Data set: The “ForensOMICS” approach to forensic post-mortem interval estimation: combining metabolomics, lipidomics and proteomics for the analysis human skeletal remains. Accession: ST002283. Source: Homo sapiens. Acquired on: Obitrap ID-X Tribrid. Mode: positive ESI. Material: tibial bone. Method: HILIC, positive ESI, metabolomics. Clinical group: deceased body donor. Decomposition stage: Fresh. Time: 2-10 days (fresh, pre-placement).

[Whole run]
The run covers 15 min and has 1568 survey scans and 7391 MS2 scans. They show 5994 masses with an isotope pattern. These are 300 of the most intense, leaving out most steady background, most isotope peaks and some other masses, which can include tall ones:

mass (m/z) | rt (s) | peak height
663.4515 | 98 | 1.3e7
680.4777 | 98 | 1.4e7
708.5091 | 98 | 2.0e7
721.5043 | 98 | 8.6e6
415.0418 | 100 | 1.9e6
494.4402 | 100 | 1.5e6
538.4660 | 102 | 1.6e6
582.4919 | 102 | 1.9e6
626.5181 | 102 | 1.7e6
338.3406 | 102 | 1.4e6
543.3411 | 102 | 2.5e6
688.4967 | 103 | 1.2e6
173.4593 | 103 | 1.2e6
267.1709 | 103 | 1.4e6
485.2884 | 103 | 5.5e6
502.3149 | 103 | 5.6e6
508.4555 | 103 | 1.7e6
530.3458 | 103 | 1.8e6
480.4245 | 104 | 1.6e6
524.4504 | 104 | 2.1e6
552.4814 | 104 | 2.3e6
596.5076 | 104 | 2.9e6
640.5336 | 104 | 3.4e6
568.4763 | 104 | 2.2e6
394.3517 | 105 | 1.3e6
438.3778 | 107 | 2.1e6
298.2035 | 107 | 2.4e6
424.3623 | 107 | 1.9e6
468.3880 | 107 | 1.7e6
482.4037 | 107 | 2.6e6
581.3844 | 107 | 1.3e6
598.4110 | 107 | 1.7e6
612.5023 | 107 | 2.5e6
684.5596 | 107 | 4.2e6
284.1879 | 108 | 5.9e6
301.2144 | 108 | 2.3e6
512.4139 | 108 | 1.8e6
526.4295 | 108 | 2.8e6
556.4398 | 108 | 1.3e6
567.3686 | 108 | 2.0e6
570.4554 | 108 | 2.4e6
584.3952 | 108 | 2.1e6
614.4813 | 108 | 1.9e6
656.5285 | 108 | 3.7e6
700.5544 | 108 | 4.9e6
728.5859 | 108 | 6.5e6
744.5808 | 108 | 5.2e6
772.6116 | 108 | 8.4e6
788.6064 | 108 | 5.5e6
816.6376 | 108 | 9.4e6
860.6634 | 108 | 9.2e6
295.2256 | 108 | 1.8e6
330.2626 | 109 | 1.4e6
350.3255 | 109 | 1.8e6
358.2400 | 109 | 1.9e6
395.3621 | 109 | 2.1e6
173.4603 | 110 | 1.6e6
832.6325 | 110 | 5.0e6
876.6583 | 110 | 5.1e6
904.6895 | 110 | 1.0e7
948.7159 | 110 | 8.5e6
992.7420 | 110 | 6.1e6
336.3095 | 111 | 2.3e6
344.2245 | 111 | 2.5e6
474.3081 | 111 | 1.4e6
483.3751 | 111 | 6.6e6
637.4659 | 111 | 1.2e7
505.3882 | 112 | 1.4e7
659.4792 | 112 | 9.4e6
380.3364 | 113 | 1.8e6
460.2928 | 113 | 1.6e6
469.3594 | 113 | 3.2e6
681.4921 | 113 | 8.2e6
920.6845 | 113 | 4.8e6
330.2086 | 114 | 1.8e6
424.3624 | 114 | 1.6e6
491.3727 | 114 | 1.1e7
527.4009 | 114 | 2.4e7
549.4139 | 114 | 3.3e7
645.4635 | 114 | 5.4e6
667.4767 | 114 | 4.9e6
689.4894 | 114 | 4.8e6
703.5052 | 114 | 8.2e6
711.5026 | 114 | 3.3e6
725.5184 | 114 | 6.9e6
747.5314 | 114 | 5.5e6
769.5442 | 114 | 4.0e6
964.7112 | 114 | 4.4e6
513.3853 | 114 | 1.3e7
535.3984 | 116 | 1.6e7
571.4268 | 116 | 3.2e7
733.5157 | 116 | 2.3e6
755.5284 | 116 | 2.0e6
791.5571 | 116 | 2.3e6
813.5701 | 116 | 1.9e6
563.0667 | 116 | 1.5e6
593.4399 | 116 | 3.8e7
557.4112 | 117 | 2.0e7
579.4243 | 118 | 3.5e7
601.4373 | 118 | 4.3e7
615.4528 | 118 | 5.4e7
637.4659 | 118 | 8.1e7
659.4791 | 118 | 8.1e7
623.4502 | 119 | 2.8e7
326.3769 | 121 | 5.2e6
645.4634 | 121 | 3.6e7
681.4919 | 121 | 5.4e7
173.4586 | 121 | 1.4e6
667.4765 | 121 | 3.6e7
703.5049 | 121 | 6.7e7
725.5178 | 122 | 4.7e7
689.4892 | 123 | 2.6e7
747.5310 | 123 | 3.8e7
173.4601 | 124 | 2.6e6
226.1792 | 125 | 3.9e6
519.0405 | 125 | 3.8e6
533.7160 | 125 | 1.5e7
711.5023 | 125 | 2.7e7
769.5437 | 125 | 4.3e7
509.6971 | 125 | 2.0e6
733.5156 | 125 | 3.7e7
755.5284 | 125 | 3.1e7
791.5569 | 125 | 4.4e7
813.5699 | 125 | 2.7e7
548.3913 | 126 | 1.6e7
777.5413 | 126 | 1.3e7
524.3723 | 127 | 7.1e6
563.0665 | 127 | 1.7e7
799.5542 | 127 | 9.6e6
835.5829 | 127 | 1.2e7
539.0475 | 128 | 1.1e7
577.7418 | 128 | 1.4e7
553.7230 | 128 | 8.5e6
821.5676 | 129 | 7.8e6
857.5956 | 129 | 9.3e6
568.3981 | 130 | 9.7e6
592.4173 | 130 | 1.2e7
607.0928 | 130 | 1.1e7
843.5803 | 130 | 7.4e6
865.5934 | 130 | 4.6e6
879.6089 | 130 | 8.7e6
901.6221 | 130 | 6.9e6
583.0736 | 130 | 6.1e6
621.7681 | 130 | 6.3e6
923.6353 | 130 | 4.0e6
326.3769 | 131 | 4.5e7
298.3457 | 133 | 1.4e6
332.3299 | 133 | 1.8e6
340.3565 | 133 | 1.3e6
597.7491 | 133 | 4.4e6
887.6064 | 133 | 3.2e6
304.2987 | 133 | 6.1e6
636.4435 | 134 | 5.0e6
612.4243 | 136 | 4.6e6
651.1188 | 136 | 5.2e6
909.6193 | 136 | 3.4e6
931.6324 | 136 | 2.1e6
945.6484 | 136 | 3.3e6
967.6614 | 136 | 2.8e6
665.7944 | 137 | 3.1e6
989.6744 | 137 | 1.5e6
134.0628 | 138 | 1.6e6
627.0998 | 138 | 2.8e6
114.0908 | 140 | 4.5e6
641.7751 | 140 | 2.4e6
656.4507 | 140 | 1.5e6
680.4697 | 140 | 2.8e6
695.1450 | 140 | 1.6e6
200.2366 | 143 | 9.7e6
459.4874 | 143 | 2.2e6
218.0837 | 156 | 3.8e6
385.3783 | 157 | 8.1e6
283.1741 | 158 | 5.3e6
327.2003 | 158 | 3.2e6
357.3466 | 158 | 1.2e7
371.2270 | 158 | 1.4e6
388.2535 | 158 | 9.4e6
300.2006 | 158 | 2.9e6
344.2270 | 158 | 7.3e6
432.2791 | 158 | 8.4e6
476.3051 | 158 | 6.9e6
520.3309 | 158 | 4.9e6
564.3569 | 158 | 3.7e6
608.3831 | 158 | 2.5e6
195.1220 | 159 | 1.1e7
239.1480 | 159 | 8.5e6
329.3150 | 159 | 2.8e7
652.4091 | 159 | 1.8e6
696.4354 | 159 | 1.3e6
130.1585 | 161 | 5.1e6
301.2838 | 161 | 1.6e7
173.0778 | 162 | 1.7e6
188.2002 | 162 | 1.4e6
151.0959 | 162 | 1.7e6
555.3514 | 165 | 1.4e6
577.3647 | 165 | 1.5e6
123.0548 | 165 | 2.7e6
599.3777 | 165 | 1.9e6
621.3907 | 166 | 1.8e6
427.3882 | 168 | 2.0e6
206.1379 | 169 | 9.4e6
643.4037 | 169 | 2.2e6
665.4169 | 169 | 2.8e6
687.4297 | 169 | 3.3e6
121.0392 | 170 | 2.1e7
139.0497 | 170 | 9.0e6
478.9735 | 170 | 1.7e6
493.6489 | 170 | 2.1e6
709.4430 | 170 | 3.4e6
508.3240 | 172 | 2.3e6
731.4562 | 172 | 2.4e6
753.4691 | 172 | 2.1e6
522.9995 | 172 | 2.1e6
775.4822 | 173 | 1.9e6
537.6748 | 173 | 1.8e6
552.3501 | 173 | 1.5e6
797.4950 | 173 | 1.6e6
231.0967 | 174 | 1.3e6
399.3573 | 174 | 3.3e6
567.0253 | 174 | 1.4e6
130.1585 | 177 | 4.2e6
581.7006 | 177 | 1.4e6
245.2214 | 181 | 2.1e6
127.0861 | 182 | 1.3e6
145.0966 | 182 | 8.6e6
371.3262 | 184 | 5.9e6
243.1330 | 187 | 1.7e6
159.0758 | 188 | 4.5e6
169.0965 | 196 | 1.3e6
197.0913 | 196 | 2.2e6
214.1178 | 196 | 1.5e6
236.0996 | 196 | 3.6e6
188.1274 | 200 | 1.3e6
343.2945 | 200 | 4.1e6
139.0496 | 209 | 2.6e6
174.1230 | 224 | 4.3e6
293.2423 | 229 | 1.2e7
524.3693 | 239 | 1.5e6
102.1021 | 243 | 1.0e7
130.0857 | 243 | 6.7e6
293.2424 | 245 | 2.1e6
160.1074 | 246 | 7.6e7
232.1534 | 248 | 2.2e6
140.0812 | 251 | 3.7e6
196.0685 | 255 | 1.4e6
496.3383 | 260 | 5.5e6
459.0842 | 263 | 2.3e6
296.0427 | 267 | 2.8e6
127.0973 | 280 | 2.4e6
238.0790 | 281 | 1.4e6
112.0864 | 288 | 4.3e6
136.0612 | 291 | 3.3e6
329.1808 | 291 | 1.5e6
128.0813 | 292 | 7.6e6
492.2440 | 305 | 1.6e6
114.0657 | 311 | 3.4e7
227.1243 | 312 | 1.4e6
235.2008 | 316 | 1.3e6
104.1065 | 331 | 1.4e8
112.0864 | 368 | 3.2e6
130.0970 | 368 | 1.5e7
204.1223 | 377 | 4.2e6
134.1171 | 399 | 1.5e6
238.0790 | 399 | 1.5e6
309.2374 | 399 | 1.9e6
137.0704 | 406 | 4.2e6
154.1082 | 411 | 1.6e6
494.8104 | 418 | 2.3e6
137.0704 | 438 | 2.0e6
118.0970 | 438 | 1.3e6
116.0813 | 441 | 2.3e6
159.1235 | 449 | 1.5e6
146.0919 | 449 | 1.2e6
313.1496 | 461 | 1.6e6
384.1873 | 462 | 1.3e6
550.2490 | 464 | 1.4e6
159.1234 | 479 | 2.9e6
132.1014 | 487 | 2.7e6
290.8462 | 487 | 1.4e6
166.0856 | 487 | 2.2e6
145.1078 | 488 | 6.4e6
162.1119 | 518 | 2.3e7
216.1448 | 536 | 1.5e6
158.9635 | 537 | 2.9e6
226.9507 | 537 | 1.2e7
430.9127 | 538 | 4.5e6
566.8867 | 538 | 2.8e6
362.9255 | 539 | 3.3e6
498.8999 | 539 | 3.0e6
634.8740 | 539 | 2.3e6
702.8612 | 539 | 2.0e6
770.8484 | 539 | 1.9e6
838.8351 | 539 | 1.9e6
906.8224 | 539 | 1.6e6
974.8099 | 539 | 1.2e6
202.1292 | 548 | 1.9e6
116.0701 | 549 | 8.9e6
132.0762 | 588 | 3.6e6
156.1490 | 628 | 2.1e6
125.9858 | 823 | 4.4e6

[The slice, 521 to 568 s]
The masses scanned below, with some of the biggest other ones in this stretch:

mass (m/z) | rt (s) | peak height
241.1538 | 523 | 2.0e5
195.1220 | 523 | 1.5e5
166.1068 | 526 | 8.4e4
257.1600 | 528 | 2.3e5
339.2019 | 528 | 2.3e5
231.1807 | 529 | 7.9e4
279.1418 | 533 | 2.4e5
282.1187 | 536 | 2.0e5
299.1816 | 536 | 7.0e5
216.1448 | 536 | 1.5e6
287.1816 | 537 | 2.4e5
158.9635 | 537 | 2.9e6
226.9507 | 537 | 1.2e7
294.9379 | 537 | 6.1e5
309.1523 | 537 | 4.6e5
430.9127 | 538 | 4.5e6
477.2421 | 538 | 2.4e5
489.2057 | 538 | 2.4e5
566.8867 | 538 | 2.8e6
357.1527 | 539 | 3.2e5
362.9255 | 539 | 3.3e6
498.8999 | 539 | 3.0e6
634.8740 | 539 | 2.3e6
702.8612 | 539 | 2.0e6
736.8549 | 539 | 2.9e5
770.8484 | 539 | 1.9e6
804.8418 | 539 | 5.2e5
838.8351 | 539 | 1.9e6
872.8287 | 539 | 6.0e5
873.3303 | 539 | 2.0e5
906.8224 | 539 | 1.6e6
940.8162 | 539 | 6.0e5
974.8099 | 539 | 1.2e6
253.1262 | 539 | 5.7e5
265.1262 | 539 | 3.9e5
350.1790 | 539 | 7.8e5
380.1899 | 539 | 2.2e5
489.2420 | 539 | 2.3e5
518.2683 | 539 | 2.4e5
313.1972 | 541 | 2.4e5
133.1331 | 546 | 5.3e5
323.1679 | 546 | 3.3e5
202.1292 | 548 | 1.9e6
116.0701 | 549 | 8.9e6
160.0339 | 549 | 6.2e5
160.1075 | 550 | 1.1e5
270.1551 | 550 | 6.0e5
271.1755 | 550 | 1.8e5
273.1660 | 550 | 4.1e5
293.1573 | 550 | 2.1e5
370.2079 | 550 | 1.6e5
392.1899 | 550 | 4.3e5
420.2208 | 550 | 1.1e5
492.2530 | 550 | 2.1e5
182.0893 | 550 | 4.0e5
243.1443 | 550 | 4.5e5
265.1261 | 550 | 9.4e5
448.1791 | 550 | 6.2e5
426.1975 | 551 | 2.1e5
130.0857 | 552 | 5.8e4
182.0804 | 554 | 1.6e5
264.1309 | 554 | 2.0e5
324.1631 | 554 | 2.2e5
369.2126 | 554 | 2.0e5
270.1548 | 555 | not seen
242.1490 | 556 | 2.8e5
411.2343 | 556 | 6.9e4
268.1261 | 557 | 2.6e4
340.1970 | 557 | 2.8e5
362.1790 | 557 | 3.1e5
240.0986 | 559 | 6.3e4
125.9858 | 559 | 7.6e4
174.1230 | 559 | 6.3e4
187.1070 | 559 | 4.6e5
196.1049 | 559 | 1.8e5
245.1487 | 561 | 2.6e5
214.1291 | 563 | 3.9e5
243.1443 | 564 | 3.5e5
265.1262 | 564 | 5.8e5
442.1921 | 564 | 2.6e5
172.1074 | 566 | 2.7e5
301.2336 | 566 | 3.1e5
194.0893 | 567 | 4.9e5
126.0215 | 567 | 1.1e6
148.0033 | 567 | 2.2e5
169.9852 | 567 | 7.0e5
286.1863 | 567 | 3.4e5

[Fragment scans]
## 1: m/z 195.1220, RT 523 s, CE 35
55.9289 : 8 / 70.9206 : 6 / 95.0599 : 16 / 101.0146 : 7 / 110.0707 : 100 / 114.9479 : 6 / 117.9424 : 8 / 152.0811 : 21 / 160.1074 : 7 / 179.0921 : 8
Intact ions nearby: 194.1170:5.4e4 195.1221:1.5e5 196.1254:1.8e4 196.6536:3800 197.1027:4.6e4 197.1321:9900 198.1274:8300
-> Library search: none. No confident formula.

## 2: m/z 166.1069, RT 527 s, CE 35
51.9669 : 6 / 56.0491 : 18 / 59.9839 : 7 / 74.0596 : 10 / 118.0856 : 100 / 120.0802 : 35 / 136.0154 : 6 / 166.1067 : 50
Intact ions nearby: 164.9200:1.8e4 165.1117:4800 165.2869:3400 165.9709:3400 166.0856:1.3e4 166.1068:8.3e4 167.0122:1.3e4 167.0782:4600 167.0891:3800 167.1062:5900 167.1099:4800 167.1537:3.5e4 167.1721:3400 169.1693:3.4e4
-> Tentatively 2-hydroxy-N,N-bis(2-hydroxyethyl)ethanamine oxide, [O-][N+](CCO)(CCO)CCO (C6H15NO4, [M+H]+). Confidence 0.61.
Structure candidates for C6H15NO4 [M+H]+, most likely first:
2-hydroxy-N,N-bis(2-hydroxyethyl)ethanamine oxide, [O-][N+](CCO)(CCO)CCO, p=61%
none of these, p=39%
Peak assignments:
m/z 166.1067 C6H16NO4+ (precursor)
m/z 118.0856 C5H12NO2+ loss of CH4O2
m/z 74.0596 C3H8NO+ loss of C3H8O3
m/z 56.0491 C3H6N+

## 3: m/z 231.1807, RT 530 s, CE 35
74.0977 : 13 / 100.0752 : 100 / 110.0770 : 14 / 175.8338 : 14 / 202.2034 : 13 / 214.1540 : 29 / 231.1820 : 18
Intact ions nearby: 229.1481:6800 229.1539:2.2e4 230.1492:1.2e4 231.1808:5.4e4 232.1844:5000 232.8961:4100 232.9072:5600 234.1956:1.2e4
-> Ion formula probably C10H23N4O2+. Confidence 0.89.
Peak assignments:
m/z 231.1820 C10H23N4O2+ (precursor)
m/z 214.1540 C10H20N3O2+ loss of NH3
m/z 100.0752 C5H10NO+

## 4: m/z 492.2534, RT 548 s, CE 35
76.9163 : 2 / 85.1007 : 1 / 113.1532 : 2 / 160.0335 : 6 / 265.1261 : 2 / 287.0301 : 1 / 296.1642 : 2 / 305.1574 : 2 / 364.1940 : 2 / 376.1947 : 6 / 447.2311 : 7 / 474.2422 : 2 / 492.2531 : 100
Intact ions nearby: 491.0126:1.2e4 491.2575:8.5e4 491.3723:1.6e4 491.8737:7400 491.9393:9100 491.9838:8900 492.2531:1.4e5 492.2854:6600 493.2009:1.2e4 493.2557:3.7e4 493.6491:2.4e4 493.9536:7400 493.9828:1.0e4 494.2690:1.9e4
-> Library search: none. No confident formula. Precursor loses H2O to 474.2422, CH3NO to 447.2311.

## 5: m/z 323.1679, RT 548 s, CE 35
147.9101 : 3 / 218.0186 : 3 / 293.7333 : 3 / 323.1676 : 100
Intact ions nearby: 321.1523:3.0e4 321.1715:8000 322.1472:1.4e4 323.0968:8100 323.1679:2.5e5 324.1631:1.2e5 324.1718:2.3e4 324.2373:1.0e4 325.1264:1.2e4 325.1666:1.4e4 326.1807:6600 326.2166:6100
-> Ion formula C13H24N4NaO4+; adduct and structure open. This ion alone may not settle the call.

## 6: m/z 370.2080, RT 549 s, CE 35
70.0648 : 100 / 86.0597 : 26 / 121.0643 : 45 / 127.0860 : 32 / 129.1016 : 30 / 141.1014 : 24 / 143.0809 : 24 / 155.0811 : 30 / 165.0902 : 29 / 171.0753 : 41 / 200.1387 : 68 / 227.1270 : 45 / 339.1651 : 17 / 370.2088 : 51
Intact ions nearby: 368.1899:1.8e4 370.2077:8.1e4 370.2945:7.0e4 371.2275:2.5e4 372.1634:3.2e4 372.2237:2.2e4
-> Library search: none. No confident formula. Precursor loses CH5N to 339.1651.

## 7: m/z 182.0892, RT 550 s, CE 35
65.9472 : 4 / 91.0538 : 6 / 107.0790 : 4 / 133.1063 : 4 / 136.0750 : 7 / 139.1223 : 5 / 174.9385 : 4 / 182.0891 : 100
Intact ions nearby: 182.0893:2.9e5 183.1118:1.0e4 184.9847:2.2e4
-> Ion formula C6H13N3NaO2+; adduct and structure open. This ion alone may not settle the call.

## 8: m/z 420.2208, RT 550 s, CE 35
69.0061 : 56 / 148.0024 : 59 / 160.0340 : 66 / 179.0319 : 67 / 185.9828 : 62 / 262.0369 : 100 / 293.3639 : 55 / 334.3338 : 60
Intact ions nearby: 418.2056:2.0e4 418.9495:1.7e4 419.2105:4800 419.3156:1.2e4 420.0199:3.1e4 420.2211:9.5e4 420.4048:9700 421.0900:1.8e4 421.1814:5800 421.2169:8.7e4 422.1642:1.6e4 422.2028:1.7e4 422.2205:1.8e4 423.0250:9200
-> Ion formula C18H31N5NaO5+; adduct and structure open. This ion alone may not settle the call. Much of the strong signal is not assigned to this ion.

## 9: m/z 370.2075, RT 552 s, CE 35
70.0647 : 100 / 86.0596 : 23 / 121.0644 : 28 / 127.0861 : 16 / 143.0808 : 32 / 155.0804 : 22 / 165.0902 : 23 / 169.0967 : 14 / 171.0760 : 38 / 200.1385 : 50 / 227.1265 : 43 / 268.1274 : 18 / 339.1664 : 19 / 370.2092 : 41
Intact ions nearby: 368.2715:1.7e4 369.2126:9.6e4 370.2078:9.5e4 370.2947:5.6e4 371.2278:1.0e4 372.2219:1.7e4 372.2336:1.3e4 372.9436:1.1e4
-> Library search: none. No confident formula.

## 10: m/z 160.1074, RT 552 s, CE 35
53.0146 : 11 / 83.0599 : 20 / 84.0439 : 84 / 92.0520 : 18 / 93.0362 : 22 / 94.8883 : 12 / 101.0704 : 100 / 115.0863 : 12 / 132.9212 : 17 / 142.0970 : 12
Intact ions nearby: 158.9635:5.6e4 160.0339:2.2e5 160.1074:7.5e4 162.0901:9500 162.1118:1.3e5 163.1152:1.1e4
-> C6H14N3O2+; most likely C6H13N3O2 as [M+H]+. No structure assigned. Confidence 0.80. The spectrum may be mixed.
Peak assignments:
m/z 142.0970 C6H12N3O+ loss of H2O
m/z 115.0863 C5H11N2O+ loss of CH3NO
m/z 101.0704 C4H9N2O+ loss of C2H5NO
m/z 84.0439 C4H6NO+ loss of C2H8N2O
m/z 83.0599 C4H7N2+ loss of C2H7NO2

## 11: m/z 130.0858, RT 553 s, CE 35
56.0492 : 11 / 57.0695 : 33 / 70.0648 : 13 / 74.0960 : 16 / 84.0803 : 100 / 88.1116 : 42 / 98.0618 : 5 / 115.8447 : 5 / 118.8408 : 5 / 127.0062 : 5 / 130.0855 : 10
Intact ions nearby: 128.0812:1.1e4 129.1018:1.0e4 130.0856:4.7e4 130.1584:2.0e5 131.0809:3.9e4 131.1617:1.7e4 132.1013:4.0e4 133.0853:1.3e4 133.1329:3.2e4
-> C6H12NO2+; most likely C6H11NO2 as [M+H]+. No structure assigned. Confidence 0.93.
Structure candidates for C6H11NO2 [M+H]+, most likely first:
2-iminohexanoic acid, CCCCC(=N)C(=O)O, p=4%
2-imino-3-methylpentanoic acid, CCC(C)C(=N)C(=O)O, p=4%
Pipecolic acid, O=C(O)C1CCCCN1, p=3%
none of these, p=89%
Peak assignments:
m/z 130.0855 C6H12NO2+ (precursor)
m/z 84.0803 C5H10N+ loss of CH2O2
m/z 74.0960 C4H12N+ loss of C2O2
m/z 70.0648 C4H8N+ loss of C2H4O2
m/z 57.0695 C4H9+ loss of C2H3NO2
m/z 56.0492 C3H6N+ loss of C3H6O2

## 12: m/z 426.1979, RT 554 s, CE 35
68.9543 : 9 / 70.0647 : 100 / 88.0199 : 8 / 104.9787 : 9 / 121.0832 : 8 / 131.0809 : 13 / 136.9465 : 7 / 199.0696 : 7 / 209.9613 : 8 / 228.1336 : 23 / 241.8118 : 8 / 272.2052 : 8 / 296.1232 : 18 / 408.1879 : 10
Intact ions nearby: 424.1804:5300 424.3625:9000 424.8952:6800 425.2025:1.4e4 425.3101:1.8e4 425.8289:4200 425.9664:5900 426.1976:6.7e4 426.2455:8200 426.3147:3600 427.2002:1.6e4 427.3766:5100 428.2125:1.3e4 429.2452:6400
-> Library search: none. No confident formula. Precursor loses H2O to 408.1879.

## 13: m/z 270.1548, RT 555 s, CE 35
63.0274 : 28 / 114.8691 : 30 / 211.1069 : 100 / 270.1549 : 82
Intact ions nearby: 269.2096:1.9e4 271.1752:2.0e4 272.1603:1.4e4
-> C11H20N5O3+; most likely C11H19N5O3 as [M+H]+. No structure assigned. Confidence 0.92. Likely class: Carboxylic acids and derivatives. This scan alone may not settle the call.
Structure candidates for C11H19N5O3 [M+H]+, most likely first:
N=C(N)NCCCC1NC(=O)C2CC(O)CN2C1=O (in silico), p=18%
none of these, p=82%
Peak assignments:
m/z 270.1549 C11H20N5O3+ (precursor)
m/z 211.1069 C10H15N2O3+ loss of CH5N3

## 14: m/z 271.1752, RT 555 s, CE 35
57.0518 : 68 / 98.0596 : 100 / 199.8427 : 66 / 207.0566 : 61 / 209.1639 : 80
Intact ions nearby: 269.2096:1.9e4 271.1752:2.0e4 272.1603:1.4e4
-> Ion formula probably C12H23N4O3+. This scan alone may not settle the call. Much of the strong signal is not assigned to this ion.

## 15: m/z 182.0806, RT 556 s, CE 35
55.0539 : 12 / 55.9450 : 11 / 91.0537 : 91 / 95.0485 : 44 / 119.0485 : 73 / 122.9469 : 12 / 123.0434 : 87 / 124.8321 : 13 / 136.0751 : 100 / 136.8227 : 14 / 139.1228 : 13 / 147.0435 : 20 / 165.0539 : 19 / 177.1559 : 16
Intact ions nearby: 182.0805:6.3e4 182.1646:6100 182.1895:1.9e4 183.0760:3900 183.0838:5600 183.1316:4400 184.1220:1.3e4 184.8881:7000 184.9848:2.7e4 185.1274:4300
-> C9H11NO3, seen as [M+H]+. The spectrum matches Tyrosine, c1cc(CC(N)C(=O)O)ccc1O (MSI level 2). Stereochemistry is not determined.
Peak assignments:
m/z 165.0539 C9H9O3+ loss of NH3
m/z 147.0435 C9H7O2+ loss of H2O + NH3
m/z 136.0751 C8H10NO+ loss of CH2O2
m/z 123.0434 C7H7O2+ loss of C2H5NO
m/z 119.0485 C8H7O+ loss of CH5NO2
m/z 95.0485 C6H7O+ loss of C3H5NO2
m/z 91.0537 C7H7+ loss of C2H5NO3

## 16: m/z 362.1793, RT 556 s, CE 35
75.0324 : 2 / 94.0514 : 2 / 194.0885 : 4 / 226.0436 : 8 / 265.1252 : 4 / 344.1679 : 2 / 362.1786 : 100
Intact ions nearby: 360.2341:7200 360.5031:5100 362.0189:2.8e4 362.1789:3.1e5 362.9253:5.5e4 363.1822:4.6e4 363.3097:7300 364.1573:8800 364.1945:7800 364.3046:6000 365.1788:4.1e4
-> Ion formula probably C15H25N5NaO4+. This scan alone may not settle the call. Confidence 0.72.
Structure candidates for C15H25N5O4 [M+Na]+, most likely first:
CC(NC(=O)C1CCCN1)C(=O)N1CCCC1C(=O)NCC(N)=O (in silico), p=12%
none of these, p=88%
Peak assignments:
m/z 362.1786 C15H25N5NaO4+ (precursor)
m/z 344.1679 C15H23N5NaO3+ loss of H2O
m/z 265.1252 C10H18N4NaO3+ loss of C5H7NO
m/z 194.0885 C7H13N3NaO2+
m/z 94.0514 C5H6N2+•

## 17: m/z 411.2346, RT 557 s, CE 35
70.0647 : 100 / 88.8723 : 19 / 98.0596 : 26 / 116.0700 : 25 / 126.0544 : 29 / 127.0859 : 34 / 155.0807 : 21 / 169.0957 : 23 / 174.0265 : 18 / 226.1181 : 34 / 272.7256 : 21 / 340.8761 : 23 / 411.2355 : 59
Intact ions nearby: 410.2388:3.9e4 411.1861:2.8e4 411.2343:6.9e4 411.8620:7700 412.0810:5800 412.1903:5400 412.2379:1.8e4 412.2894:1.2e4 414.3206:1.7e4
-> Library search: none. No confident formula.

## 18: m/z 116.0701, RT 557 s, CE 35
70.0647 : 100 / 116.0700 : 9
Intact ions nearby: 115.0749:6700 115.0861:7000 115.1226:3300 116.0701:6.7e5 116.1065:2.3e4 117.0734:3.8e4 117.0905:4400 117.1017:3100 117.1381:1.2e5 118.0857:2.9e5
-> [M+H]+ of C5H9NO2, probably Proline, O=C(O)C1CCCN1. This scan alone may not settle the call. Confidence 0.76.
Structure candidates for C5H9NO2 [M+H]+, most likely first:
Proline, O=C(O)C1CCCN1, p=76%
none of these, p=24%
Peak assignments:
m/z 116.0700 C5H10NO2+ (precursor)
m/z 70.0647 C4H8N+ pyrrolinium (proline/pyrrolidine immonium)

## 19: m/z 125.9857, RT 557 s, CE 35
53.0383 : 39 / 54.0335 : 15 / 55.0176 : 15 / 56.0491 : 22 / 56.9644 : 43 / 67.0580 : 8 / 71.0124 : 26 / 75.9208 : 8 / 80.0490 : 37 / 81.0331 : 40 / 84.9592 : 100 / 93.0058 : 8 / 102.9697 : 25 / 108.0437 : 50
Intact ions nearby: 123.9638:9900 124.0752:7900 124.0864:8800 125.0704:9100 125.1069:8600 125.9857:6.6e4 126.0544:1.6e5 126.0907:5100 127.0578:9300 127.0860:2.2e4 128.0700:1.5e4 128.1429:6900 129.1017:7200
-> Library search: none. No confident formula. The spectrum may be mixed.

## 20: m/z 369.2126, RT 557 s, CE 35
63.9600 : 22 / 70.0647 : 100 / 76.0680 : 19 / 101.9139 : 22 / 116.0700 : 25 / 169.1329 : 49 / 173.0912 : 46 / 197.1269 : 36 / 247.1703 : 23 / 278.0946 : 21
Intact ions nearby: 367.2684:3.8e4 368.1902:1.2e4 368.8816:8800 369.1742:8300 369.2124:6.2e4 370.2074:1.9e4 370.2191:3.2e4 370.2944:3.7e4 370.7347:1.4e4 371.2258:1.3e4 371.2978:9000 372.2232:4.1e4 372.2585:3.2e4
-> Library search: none. No confident formula.

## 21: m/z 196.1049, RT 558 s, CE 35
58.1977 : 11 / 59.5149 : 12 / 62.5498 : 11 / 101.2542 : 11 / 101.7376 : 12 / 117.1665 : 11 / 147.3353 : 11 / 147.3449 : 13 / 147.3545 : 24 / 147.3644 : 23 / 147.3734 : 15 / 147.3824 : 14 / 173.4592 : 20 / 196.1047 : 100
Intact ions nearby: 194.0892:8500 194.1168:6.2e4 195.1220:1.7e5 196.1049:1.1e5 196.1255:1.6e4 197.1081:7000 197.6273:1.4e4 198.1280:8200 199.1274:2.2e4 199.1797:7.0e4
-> Ion formula C7H15N3NaO2+; adduct and structure open. This ion alone may not settle the call. Much of the strong signal is not assigned to this ion.

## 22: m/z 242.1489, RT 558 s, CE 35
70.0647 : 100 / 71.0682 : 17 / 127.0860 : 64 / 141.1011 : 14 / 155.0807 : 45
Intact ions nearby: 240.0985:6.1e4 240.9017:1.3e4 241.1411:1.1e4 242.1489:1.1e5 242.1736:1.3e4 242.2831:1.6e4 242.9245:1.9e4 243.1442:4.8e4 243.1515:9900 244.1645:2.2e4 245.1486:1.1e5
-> C11H20N3O3+; most likely C11H19N3O3 as [M+H]+. No structure assigned. Confidence 0.89.
Peak assignments:
m/z 155.0807 C7H11N2O2+ loss of C4H9NO
m/z 141.1011 C7H13N2O+
m/z 127.0860 C6H11N2O+
m/z 70.0647 C4H8N+

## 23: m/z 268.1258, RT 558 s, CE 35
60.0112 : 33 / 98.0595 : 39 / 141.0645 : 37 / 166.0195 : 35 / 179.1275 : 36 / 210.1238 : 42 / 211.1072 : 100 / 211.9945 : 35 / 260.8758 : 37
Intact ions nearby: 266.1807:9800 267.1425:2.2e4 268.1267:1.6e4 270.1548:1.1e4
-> Ion formula probably C10H19N3NaO4+. This ion alone may not settle the call. Confidence 0.73.
Peak assignments:
m/z 211.1072 C10H15N2O3+
m/z 179.1275 C8H19O4+ loss of C2N3Na
m/z 141.0645 C6H9N2O2+
m/z 98.0595 C5H8NO+

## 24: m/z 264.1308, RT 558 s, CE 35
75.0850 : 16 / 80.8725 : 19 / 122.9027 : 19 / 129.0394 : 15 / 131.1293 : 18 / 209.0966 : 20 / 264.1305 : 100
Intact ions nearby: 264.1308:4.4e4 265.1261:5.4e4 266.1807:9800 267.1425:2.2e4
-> Ion formula C11H19N3NaO3+; adduct and structure open. This ion alone may not settle the call.

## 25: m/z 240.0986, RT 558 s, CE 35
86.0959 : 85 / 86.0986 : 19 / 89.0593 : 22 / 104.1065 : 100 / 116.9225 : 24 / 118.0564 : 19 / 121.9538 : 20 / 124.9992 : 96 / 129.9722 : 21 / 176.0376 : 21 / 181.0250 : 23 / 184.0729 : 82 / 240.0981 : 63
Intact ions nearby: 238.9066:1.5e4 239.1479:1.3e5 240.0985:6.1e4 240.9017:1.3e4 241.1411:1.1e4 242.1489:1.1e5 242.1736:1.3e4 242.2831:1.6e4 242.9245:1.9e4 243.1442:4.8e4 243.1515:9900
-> Ion formula C8H19NO5P+; adduct and structure open. Confidence 0.95.
Peak assignments:
m/z 240.0981 C8H19NO5P+ (precursor)
m/z 184.0729 C5H15NO4P+ loss of C3H4O
m/z 181.0250 C5H10O5P+ loss of C3H9N
m/z 124.9992 C2H6O4P+
m/z 104.1065 C5H14NO+
m/z 89.0593 C4H9O2+
m/z 86.0959 C5H12N+

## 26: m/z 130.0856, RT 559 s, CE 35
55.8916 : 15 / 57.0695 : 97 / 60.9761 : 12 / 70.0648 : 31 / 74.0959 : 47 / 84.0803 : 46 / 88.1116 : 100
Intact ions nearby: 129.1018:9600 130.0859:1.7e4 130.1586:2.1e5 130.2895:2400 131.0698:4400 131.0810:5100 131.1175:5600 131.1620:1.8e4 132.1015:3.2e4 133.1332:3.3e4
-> C6H12NO2+; most likely C6H11NO2 as [M+H]+. No structure assigned. Confidence 0.94. The spectrum may be mixed.
Structure candidates for C6H11NO2 [M+H]+, most likely first:
2-iminohexanoic acid, CCCCC(=N)C(=O)O, p=4%
2-imino-3-methylpentanoic acid, CCC(C)C(=N)C(=O)O, p=4%
Pipecolic acid, O=C(O)C1CCCCN1, p=3%
none of these, p=89%
Peak assignments:
m/z 84.0803 C5H10N+ loss of CH2O2
m/z 74.0959 C4H12N+ loss of C2O2
m/z 70.0648 C4H8N+ loss of C2H4O2
m/z 57.0695 C4H9+ loss of C2H3NO2

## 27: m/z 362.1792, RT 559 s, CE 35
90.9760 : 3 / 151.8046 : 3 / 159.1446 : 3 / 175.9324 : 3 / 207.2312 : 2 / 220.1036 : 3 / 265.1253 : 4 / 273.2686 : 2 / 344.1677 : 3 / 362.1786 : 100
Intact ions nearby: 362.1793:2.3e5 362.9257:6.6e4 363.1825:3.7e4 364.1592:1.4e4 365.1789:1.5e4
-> Ion formula probably C15H25N5NaO4+. This scan alone may not settle the call.

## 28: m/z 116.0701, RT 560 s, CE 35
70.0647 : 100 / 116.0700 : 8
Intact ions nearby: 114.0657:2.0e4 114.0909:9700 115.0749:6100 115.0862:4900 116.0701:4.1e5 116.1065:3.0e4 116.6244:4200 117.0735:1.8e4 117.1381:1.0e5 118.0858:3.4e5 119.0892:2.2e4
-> [M+H]+ of C5H9NO2, probably Proline, O=C(O)C1CCCN1. This scan alone may not settle the call. Confidence 0.76.
Structure candidates for C5H9NO2 [M+H]+, most likely first:
Proline, O=C(O)C1CCCN1, p=76%
none of these, p=24%
Peak assignments:
m/z 116.0700 C5H10NO2+ (precursor)
m/z 70.0647 C4H8N+ pyrrolinium (proline/pyrrolidine immonium)

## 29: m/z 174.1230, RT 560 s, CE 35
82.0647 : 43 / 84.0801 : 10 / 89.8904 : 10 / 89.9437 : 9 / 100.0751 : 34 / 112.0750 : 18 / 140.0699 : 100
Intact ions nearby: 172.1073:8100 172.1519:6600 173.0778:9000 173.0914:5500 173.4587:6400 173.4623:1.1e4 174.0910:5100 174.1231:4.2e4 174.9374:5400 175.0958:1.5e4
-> Ion formula C7H16N3O2+; adduct and structure open. Much of the strong signal is not assigned to this ion.

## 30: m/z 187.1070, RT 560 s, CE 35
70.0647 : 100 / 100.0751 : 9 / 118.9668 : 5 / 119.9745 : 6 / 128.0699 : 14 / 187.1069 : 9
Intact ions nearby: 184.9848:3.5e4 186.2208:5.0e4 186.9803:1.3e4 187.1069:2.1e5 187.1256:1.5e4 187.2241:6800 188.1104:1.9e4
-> C8H15N2O3+; most likely C8H14N2O3 as [M+H]+. No structure assigned. Confidence 0.94.
Structure candidates for C8H14N2O3 [M+H]+, most likely first:
H-pro-ala-oh, CC(NC(=O)C1CCCN1)C(=O)O, p=38%
Alanyl-proline, CC(N)C(=O)N1CCCC1C(=O)O, p=4%
none of these, p=58%
Peak assignments:
m/z 187.1069 C8H15N2O3+ (precursor)
m/z 128.0699 C6H10NO2+ loss of C2H5NO
m/z 100.0751 C5H10NO+ loss of C3H5NO2
m/z 70.0647 C4H8N+

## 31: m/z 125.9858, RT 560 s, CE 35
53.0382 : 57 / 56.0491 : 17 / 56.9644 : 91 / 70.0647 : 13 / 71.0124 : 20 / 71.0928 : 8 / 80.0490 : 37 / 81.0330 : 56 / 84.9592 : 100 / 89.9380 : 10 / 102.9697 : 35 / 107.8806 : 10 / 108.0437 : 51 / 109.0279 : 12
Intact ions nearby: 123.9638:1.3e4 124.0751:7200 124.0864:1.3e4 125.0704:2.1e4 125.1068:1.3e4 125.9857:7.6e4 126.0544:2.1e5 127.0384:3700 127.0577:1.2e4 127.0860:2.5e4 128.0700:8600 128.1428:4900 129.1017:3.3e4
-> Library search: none. No confident formula. The spectrum may be mixed.

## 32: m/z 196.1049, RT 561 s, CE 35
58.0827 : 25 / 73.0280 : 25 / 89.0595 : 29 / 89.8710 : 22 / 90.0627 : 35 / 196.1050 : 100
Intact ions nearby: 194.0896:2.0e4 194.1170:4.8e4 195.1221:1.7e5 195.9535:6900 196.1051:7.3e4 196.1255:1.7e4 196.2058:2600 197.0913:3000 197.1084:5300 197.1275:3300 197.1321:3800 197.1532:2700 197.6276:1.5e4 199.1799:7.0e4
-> Ion formula C7H15N3NaO2+; adduct and structure open. This ion alone may not settle the call.

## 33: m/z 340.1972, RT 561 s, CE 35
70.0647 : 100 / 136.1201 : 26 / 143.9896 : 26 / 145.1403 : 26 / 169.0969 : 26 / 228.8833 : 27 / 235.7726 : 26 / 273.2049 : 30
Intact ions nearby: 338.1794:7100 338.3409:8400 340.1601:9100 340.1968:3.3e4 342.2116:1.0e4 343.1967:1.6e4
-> Ion formula C15H26N5O4+; adduct and structure open. This scan alone may not settle the call.

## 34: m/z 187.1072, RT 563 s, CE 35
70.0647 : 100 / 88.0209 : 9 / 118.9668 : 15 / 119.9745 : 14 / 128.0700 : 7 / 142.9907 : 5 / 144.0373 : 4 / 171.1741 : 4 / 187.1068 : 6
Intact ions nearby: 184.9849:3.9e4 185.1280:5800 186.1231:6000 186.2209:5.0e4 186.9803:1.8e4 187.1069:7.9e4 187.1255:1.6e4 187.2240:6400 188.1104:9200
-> C8H15N2O3+; most likely C8H14N2O3 as [M+H]+. No structure assigned. Confidence 0.95.
Structure candidates for C8H14N2O3 [M+H]+, most likely first:
H-pro-ala-oh, CC(NC(=O)C1CCCN1)C(=O)O, p=38%
Alanyl-proline, CC(N)C(=O)N1CCCC1C(=O)O, p=4%
none of these, p=58%
Peak assignments:
m/z 187.1068 C8H15N2O3+ (precursor)
m/z 128.0700 C6H10NO2+ loss of C2H5NO
m/z 70.0647 C4H8N+

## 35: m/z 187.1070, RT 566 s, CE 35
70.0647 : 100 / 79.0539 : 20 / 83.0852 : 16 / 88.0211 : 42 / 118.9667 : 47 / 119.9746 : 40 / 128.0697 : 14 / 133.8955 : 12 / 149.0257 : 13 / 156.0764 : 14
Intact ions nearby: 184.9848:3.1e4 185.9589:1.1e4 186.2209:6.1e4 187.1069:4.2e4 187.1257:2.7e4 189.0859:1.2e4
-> C8H15N2O3+; most likely C8H14N2O3 as [M+H]+. No structure assigned. Much of the strong signal is not assigned to this ion.

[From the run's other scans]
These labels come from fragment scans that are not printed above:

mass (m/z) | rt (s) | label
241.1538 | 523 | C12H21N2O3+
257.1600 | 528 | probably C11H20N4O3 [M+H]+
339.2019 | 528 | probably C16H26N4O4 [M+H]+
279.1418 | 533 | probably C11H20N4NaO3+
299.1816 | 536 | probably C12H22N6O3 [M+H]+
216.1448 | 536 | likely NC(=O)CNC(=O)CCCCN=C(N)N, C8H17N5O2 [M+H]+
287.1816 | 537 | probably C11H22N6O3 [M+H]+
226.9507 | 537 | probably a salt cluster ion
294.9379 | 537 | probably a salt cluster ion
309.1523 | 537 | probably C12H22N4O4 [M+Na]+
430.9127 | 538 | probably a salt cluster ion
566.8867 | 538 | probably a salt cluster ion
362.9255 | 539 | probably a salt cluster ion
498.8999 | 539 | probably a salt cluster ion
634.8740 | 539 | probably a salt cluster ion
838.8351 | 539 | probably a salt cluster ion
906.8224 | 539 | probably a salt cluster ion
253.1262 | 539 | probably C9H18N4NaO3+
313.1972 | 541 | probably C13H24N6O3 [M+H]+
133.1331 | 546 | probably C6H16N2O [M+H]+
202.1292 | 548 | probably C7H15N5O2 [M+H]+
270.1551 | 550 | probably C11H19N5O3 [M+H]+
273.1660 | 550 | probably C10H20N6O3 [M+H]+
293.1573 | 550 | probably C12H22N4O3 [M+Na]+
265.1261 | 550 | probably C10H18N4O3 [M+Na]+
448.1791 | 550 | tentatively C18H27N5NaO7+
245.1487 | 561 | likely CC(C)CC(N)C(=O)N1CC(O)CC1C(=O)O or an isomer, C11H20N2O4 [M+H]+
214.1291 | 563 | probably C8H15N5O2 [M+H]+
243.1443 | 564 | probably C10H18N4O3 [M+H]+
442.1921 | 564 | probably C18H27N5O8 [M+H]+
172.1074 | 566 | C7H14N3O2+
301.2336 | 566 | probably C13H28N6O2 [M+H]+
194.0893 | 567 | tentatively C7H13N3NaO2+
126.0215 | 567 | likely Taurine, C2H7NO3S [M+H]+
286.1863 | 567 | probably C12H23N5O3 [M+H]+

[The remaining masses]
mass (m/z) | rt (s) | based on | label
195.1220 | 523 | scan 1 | unlabelled
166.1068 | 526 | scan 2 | tentatively 2-hydroxy-N,N-bis(2-hydroxyethyl)ethanamine oxide, C6H15NO4 [M+H]+, usually a lab contaminant
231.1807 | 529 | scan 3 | tentatively C10H23N4O2+
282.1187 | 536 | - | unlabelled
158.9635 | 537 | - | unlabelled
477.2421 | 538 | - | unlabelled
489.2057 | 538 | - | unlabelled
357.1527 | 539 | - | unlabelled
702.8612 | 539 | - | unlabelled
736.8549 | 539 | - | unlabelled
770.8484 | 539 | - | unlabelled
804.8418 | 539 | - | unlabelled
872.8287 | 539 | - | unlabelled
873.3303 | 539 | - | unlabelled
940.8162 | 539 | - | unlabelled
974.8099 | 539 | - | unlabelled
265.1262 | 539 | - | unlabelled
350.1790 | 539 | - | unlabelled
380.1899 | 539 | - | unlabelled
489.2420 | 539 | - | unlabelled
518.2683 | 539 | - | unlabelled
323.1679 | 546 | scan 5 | probably C13H24N4NaO4+
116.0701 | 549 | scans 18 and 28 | likely Proline, C5H9NO2 [M+H]+
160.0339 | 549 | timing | probably [M+2Na-H]+ of the molecule that gives 116.0701 (likely Proline)
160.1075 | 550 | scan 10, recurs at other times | probably C6H13N3O2 [M+H]+ (the spectrum may be mixed) (perhaps background, or a peak's tail)
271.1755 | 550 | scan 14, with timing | probably [M+H]+ of the molecule that gives 293.1573 (C12H22N4O3)
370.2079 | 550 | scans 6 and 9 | unlabelled
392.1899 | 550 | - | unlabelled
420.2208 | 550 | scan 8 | probably C18H31N5NaO5+ (the spectrum may be mixed)
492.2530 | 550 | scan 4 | unlabelled
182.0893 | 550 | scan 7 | probably C6H13N3NaO2+
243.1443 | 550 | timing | probably [M+H]+ of the molecule that gives 265.1261 (C10H18N4O3)
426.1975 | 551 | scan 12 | unlabelled
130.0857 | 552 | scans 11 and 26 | probably C6H11NO2 [M+H]+
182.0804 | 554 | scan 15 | putatively Tyrosine, C9H11NO3 [M+H]+
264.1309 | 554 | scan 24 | probably C11H19N3NaO3+
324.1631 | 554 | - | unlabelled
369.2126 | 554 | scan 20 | unlabelled
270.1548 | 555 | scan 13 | probably C11H19N5O3 [M+H]+ (not in the survey scan, so doubtful)
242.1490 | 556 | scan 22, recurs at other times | probably C11H19N3O3 [M+H]+ (perhaps background, or a peak's tail)
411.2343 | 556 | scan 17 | unlabelled
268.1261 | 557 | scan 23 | tentatively C10H19N3NaO4+
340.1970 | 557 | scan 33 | probably C15H26N5O4+
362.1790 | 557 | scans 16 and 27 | tentatively C15H25N5NaO4+
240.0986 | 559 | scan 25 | C8H19NO5P+
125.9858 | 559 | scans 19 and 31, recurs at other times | unlabelled (perhaps background, or a peak's tail)
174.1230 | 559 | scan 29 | probably C7H16N3O2+ (the spectrum may be mixed)
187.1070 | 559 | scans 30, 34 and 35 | probably C8H14N2O3 [M+H]+
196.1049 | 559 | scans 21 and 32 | probably C7H15N3NaO2+ (the spectrum may be mixed)
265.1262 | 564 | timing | probably [M+Na]+ of the molecule that gives 243.1443 (C10H18N4O3)
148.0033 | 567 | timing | probably [M+Na]+ of the molecule that gives 126.0215 (likely Taurine)
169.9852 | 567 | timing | probably [M+2Na-H]+ of the molecule that gives 126.0215 (likely Taurine)

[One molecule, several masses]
- At 549 s, 2 masses probably come from one molecule, likely Proline (C5H9NO2): 116.0701 [M+H]+ and 160.0339 [M+2Na-H]+.
- At 550 s, 2 masses probably come from one molecule, C12H22N4O3: 293.1573 [M+Na]+ and 271.1755 [M+H]+.
- At 550 s, 2 masses probably come from one molecule, C10H18N4O3: 265.1261 [M+Na]+ and 243.1443 [M+H]+.
- At 564 s, 2 masses probably come from one molecule, C10H18N4O3: 243.1443 [M+H]+ and 265.1262 [M+Na]+.
- At 567 s, 3 masses probably come from one molecule, likely Taurine (C2H7NO3S): 126.0215 [M+H]+, 148.0033 [M+Na]+ and 169.9852 [M+2Na-H]+.